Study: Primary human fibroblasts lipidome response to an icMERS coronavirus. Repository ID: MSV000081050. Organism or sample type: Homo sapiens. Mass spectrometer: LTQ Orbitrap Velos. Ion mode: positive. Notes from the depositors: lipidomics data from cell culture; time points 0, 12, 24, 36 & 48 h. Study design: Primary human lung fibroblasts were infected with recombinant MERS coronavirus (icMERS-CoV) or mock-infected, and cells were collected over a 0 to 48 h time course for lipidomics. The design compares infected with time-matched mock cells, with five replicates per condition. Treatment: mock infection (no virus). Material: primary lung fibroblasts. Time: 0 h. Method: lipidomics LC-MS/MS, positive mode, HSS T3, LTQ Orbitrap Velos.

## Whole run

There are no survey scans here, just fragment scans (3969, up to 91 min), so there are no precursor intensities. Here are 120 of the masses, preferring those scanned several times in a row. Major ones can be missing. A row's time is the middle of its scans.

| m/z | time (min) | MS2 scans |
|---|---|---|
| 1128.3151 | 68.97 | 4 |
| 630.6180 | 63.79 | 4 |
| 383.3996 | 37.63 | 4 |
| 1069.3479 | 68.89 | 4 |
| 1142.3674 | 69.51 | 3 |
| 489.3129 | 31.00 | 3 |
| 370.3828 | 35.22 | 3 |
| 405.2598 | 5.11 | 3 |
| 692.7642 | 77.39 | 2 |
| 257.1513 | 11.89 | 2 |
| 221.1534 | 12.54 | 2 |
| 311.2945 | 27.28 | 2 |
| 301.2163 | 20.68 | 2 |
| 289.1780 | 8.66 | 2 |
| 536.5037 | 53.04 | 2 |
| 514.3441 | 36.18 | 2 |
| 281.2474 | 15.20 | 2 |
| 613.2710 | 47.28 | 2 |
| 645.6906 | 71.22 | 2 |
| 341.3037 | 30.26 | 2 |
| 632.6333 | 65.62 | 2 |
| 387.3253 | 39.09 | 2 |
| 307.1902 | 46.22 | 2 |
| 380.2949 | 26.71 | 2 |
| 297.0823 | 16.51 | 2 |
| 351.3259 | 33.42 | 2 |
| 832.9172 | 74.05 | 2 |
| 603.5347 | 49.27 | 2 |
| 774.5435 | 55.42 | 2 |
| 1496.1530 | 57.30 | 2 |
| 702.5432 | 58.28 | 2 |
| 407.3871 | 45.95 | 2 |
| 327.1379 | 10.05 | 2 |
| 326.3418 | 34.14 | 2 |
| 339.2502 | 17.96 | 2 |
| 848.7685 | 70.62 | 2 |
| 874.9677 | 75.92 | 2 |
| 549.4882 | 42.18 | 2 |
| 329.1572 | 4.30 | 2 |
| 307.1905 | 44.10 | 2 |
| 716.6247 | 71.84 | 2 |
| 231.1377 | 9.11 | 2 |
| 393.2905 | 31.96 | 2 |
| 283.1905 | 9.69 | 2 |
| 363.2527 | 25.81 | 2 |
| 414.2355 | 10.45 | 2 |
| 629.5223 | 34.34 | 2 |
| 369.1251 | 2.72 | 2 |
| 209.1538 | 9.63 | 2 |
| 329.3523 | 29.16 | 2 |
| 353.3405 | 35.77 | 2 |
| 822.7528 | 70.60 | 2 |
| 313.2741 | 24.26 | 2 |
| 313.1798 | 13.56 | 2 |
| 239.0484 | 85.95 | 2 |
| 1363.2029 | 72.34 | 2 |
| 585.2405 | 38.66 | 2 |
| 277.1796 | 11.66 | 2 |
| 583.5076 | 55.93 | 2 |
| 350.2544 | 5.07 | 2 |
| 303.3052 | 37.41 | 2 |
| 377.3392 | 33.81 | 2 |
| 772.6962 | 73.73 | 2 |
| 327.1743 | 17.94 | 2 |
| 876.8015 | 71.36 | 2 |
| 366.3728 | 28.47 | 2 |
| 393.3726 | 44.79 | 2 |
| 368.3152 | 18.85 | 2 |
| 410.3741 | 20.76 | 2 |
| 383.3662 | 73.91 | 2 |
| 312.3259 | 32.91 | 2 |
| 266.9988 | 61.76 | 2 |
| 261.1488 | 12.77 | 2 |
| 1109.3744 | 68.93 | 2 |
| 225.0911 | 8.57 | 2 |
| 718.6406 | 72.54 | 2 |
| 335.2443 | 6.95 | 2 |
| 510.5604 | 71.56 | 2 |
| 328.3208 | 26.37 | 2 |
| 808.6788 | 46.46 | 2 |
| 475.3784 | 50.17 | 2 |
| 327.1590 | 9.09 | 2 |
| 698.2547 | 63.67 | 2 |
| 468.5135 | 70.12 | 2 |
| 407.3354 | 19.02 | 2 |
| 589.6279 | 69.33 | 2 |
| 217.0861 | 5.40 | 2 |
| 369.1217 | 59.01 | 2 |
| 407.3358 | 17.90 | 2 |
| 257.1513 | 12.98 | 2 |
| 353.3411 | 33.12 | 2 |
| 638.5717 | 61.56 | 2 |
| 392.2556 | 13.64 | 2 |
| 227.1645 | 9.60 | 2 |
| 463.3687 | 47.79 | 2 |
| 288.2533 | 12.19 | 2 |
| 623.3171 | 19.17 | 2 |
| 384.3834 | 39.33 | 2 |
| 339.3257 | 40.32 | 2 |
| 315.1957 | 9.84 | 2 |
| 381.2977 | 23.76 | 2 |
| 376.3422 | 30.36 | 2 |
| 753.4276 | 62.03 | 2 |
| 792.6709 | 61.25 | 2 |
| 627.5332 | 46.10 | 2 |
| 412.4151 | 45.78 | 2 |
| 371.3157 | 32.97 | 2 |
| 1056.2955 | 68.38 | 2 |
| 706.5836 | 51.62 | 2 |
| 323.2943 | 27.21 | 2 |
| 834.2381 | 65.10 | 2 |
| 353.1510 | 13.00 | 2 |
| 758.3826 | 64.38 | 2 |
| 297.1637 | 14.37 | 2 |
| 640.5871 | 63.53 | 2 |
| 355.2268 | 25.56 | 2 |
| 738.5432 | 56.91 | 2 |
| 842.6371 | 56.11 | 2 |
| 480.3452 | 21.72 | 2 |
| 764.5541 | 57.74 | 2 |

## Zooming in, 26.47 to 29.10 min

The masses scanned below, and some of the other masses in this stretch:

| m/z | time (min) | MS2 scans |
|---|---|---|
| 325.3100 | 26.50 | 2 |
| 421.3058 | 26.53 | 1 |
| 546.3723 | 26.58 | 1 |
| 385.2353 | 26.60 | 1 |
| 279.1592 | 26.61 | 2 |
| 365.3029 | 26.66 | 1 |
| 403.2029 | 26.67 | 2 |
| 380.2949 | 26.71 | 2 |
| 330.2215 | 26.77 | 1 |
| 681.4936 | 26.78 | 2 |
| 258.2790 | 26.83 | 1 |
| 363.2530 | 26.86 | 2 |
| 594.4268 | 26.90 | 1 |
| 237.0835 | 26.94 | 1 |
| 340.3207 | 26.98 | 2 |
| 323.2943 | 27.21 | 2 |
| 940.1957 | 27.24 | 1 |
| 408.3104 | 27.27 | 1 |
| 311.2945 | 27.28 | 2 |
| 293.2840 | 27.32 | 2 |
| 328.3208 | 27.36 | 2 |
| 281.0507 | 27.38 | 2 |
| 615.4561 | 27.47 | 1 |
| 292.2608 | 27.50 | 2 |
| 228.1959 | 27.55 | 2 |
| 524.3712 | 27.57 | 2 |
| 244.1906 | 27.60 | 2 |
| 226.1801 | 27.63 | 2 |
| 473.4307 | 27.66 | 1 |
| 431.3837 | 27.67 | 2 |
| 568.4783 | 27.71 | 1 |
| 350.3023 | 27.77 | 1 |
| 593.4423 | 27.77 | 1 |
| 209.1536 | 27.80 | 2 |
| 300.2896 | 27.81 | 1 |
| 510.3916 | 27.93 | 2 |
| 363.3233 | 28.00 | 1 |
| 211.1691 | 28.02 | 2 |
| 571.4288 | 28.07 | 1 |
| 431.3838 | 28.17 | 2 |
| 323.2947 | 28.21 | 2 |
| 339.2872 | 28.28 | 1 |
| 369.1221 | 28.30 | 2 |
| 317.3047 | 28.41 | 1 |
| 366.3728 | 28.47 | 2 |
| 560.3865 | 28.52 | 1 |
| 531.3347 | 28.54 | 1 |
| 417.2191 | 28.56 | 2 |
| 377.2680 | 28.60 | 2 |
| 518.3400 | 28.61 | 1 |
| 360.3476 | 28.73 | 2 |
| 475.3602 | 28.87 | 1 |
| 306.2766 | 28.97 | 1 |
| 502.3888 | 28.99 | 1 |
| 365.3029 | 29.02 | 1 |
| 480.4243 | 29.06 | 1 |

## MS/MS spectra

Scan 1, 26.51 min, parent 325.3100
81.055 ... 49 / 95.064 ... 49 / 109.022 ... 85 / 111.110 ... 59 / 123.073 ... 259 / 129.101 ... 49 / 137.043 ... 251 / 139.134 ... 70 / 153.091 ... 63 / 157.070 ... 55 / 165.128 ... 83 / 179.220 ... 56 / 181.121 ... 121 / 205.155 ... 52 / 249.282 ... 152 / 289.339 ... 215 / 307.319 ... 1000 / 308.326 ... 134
The ion is C21H41O2+. A better scan would help confirm this. Much of the strong signal is not assigned to this ion.

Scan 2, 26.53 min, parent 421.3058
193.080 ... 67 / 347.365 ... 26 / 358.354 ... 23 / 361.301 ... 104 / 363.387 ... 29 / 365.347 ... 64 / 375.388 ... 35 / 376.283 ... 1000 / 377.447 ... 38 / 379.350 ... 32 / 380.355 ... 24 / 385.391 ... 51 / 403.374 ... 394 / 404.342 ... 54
Ion formula probably C24H41N2O4+. Estimated probability 0.59.
Assigned peaks:
376.283 = C23H38NO3+ loss of CH3NO

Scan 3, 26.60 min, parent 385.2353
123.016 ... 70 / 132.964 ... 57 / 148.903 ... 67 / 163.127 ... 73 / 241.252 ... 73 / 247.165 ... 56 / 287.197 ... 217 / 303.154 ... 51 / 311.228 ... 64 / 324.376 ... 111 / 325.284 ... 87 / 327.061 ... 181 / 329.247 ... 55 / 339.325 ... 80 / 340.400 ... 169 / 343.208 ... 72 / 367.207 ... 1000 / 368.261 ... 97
Ion formula probably C22H34NaO4+. A better scan would help confirm this.

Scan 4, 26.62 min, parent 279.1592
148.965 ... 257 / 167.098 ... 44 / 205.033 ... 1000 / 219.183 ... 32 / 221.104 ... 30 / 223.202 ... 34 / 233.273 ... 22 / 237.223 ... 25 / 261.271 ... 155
The ion is C16H23O4+. A better scan would help confirm this. Much of the strong signal is not assigned to this ion.

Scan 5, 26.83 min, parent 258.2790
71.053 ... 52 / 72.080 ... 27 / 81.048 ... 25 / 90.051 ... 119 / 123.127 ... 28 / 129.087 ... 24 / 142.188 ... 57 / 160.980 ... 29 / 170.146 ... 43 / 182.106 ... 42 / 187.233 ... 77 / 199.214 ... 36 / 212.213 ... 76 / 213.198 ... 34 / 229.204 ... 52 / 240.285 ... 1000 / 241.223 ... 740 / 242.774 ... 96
Ion formula probably C16H36NO+. Much of the strong signal is not assigned to this ion.

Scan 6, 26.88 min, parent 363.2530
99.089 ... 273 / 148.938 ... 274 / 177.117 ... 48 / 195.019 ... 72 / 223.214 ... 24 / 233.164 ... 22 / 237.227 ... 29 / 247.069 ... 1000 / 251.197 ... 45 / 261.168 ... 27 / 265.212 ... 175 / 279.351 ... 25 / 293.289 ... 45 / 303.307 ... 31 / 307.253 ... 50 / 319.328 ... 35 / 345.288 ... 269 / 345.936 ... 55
The ion is C22H35O4+. A better scan would help confirm this. Much of the strong signal is not assigned to this ion.

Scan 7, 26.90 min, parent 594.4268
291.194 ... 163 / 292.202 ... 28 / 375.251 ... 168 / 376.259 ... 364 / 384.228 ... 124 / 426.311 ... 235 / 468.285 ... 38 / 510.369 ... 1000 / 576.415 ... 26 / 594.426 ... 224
Formula candidates: C36H56N3O4+, score 0.59. If C36H56N3O4+: peaks explained: 510.369 C31H48N3O3+, 426.311 C26H40N3O2+, 384.228 C22H30N3O3+, 376.259 C21H34N3O3+. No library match.

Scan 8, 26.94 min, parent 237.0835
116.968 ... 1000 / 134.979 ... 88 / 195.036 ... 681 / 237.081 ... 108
Reads as inorganic or metal-containing ion. Estimated probability 0.93.

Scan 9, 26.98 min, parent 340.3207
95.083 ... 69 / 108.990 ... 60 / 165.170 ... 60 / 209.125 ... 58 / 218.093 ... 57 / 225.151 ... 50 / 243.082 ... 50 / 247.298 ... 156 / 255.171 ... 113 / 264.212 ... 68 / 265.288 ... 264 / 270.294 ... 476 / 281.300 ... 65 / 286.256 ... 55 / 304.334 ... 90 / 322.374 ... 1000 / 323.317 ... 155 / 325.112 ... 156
Ion formula probably C21H42NO2+. Much of the strong signal is not assigned to this ion.

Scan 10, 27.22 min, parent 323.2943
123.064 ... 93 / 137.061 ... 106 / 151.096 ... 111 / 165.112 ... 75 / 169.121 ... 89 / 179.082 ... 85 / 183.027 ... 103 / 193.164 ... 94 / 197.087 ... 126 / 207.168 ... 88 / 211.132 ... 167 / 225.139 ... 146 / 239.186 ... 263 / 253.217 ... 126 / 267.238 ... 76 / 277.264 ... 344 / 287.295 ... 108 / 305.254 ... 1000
The ion is C21H39O2+. A better scan would help confirm this. Much of the strong signal is not assigned to this ion.

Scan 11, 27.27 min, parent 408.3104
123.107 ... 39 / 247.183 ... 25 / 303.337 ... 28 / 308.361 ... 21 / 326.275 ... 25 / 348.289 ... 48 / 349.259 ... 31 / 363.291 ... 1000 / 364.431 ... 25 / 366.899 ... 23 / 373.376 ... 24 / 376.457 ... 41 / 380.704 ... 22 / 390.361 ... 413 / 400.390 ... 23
Ion formula probably C24H42NO4+.

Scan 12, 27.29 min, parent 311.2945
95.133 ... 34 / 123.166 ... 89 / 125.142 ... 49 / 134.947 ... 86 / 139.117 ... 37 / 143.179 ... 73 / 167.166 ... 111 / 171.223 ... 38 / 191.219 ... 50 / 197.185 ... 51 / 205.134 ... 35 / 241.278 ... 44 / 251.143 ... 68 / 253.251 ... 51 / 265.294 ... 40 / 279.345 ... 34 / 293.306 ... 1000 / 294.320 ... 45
Ion formula probably C20H39O2+. Much of the strong signal is not assigned to this ion.

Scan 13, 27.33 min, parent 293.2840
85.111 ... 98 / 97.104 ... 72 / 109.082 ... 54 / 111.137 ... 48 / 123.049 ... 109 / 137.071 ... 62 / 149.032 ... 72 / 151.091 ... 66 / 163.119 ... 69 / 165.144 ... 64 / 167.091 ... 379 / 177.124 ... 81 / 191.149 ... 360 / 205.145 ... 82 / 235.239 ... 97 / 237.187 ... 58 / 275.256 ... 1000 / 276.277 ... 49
Ion formula probably C20H37O+. A better scan would help confirm this. Much of the strong signal is not assigned to this ion.

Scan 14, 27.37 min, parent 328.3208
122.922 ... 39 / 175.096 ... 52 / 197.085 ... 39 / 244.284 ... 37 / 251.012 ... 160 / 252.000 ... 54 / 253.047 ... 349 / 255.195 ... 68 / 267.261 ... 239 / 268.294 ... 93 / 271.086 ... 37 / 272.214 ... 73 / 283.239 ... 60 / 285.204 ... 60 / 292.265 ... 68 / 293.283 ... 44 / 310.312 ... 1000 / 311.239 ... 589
Ion formula probably C20H42NO2+. Much of the strong signal is not assigned to this ion.

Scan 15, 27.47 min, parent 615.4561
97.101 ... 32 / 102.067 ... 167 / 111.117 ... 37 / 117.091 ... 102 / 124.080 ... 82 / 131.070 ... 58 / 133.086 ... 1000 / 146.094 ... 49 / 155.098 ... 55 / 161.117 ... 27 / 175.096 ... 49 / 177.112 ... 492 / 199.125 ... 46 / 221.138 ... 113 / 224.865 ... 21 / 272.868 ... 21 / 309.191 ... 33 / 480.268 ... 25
Small ions: 133.086 C6H13O3+, 131.070 C6H11O3+, 117.091 C6H13O2+. No formula scored well. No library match.

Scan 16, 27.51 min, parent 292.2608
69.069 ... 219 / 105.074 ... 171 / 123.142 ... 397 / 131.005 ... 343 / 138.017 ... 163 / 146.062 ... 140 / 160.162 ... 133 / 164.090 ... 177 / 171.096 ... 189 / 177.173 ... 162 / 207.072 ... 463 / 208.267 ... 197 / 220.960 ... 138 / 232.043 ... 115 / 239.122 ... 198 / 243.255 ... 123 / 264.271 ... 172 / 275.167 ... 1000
Ion formula probably C17H35NNaO+. Another ion of the same compound would help confirm this. Much of the strong signal is not assigned to this ion.

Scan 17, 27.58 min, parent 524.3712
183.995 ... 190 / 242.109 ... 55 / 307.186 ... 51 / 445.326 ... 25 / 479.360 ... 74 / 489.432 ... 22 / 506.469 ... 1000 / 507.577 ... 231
The ion is C26H55NO7P+. Much of the strong signal is not assigned to this ion.

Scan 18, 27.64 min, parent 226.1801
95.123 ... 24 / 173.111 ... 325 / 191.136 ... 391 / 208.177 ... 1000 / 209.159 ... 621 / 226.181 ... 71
Ion formula probably C13H24NO2+. A better scan would help confirm this. Much of the strong signal is not assigned to this ion.

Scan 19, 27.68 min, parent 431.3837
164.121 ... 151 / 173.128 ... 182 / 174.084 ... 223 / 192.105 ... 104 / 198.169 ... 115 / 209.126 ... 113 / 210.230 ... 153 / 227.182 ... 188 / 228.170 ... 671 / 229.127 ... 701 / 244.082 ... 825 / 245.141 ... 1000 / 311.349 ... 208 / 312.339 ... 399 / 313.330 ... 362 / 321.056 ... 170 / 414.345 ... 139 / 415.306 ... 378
Small ions: 173.128 C8H17N2O2+. No formula scored well. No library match.

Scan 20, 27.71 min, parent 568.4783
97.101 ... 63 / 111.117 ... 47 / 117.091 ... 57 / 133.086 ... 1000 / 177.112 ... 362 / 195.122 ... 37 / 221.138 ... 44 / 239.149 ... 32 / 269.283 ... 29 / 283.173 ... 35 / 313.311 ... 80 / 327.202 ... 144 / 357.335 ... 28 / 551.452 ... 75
[M+NH4]+ of C30H62O8; a weak lead is CCCCCCCCCCCCCCCCOCCOCCOCCOCCOCCOCCOCCO or something close to it. Estimated probability 0.64. Class: Organooxygen compounds.
Assigned peaks:
97.101 = C7H13+
111.117 = C8H15+
117.091 = C6H13O2+
327.202 = C14H31O8+
551.452 = C30H63O8+ loss of NH3

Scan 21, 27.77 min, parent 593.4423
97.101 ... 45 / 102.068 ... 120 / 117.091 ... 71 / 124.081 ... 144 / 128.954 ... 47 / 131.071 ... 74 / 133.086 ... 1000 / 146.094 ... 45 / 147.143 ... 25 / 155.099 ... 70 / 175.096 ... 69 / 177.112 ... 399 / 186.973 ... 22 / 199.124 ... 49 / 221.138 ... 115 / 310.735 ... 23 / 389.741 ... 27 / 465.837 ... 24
Small ions: 133.086 C6H13O3+, 117.091 C6H13O2+. No formula scored well. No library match.

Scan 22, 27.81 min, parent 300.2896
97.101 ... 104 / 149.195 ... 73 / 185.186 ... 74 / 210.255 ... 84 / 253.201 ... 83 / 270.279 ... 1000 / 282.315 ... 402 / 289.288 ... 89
The ion is C18H38NO2+. Estimated probability 0.99.
Assigned peaks:
97.101 = C7H13+
270.279 = C17H36NO+ loss of CH2O

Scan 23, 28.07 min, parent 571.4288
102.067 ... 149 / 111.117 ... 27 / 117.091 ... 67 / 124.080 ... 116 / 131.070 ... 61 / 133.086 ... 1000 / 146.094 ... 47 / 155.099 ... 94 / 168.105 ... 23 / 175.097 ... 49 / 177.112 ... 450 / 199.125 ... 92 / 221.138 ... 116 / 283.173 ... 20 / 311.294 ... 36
Small ions: 133.086 C6H13O3+, 131.070 C6H11O3+, 117.091 C6H13O2+. No formula scored well. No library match.

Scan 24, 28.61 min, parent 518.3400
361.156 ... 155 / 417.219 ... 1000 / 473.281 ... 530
Neutral losses: C2H7N to 473.281. Formula candidates: C30H49NO4P+, score 0.11. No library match.

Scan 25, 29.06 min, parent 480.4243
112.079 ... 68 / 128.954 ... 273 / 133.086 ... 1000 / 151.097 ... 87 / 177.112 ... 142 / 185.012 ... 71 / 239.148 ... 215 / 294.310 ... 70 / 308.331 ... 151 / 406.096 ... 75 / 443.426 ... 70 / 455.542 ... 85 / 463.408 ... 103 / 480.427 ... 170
Likely formula C26H54O6 ([M+NH4]+, ion C26H58NO6+). Estimated probability 0.94. Class: Organooxygen compounds.
Chance of each structure for C26H54O6 [M+NH4]+:
2-[2-[2-[2-(2-hexadecoxyethoxy)ethoxy]ethoxy]ethoxy]ethanol, CCCCCCCCCCCCCCCCOCCOCCOCCOCCOCCO, p=0.48
not listed, p=0.52
Assigned peaks:
151.097 = C6H15O4+
239.148 = C10H23O6+
480.427 = C26H58NO6+ precursor

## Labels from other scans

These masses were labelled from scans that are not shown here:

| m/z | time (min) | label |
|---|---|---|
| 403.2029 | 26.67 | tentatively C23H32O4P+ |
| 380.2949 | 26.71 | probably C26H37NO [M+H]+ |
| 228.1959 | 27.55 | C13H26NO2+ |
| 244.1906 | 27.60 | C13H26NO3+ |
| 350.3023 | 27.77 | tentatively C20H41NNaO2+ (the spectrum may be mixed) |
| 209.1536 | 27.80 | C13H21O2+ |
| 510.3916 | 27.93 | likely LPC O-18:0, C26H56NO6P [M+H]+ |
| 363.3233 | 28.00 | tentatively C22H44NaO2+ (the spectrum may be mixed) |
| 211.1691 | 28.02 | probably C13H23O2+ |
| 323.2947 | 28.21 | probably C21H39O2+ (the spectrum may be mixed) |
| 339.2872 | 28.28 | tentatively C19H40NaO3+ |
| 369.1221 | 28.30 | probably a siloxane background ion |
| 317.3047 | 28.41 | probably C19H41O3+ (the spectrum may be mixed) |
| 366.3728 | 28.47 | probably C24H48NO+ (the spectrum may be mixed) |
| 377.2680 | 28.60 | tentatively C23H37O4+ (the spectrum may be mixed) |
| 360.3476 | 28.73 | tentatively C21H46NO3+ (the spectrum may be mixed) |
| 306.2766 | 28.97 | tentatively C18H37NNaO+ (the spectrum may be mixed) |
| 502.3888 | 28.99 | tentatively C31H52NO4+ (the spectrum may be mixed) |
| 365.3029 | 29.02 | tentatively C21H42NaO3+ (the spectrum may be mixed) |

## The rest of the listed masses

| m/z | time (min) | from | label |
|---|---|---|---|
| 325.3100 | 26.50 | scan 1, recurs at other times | probably C21H41O2+ (the spectrum may be mixed) (perhaps background, or a peak's tail) |
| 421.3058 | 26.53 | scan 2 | tentatively C24H41N2O4+ |
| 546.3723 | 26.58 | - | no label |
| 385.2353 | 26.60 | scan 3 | tentatively C22H34NaO4+ |
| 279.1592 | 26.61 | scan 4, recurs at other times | probably C16H23O4+ (the spectrum may be mixed) (perhaps background, or a peak's tail) |
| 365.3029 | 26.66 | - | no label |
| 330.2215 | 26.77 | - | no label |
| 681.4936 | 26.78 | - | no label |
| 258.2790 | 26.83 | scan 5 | tentatively C16H36NO+ (the spectrum may be mixed) |
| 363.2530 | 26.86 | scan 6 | probably C22H35O4+ (the spectrum may be mixed) |
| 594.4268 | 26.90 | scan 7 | no label |
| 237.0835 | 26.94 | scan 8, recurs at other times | probably an inorganic or metal-containing ion (perhaps background, or a peak's tail) |
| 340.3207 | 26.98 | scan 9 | tentatively C21H42NO2+ (the spectrum may be mixed) |
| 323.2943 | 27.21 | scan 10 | probably C21H39O2+ (the spectrum may be mixed) |
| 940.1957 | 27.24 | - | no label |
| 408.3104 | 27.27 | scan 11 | tentatively C24H42NO4+ |
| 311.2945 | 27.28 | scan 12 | tentatively C20H39O2+ (the spectrum may be mixed) |
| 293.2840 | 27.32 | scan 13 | tentatively C20H37O+ (the spectrum may be mixed) |
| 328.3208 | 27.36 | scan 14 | tentatively C20H42NO2+ (the spectrum may be mixed) |
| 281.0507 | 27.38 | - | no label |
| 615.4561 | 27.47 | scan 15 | no label |
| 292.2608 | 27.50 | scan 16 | tentatively C17H35NNaO+ (the spectrum may be mixed) |
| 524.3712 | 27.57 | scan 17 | probably C26H55NO7P+ (the spectrum may be mixed) |
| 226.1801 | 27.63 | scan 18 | tentatively C13H24NO2+ (the spectrum may be mixed) |
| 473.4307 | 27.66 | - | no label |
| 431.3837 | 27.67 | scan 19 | no label |
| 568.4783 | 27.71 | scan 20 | tentatively CCCCCCCCCCCCCCCCOCCOCCOCCOCCOCCOCCOCCO or an isomer, C30H62O8 [M+NH4]+, usually a lab contaminant |
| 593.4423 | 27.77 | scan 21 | no label |
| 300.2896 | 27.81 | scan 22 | C18H38NO2+ |
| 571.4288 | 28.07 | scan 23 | no label |
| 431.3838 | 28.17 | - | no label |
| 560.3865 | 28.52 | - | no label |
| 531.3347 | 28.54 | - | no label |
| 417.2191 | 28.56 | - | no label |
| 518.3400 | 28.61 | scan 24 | no label |
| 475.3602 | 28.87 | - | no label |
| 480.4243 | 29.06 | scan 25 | probably C26H54O6 [M+NH4]+ |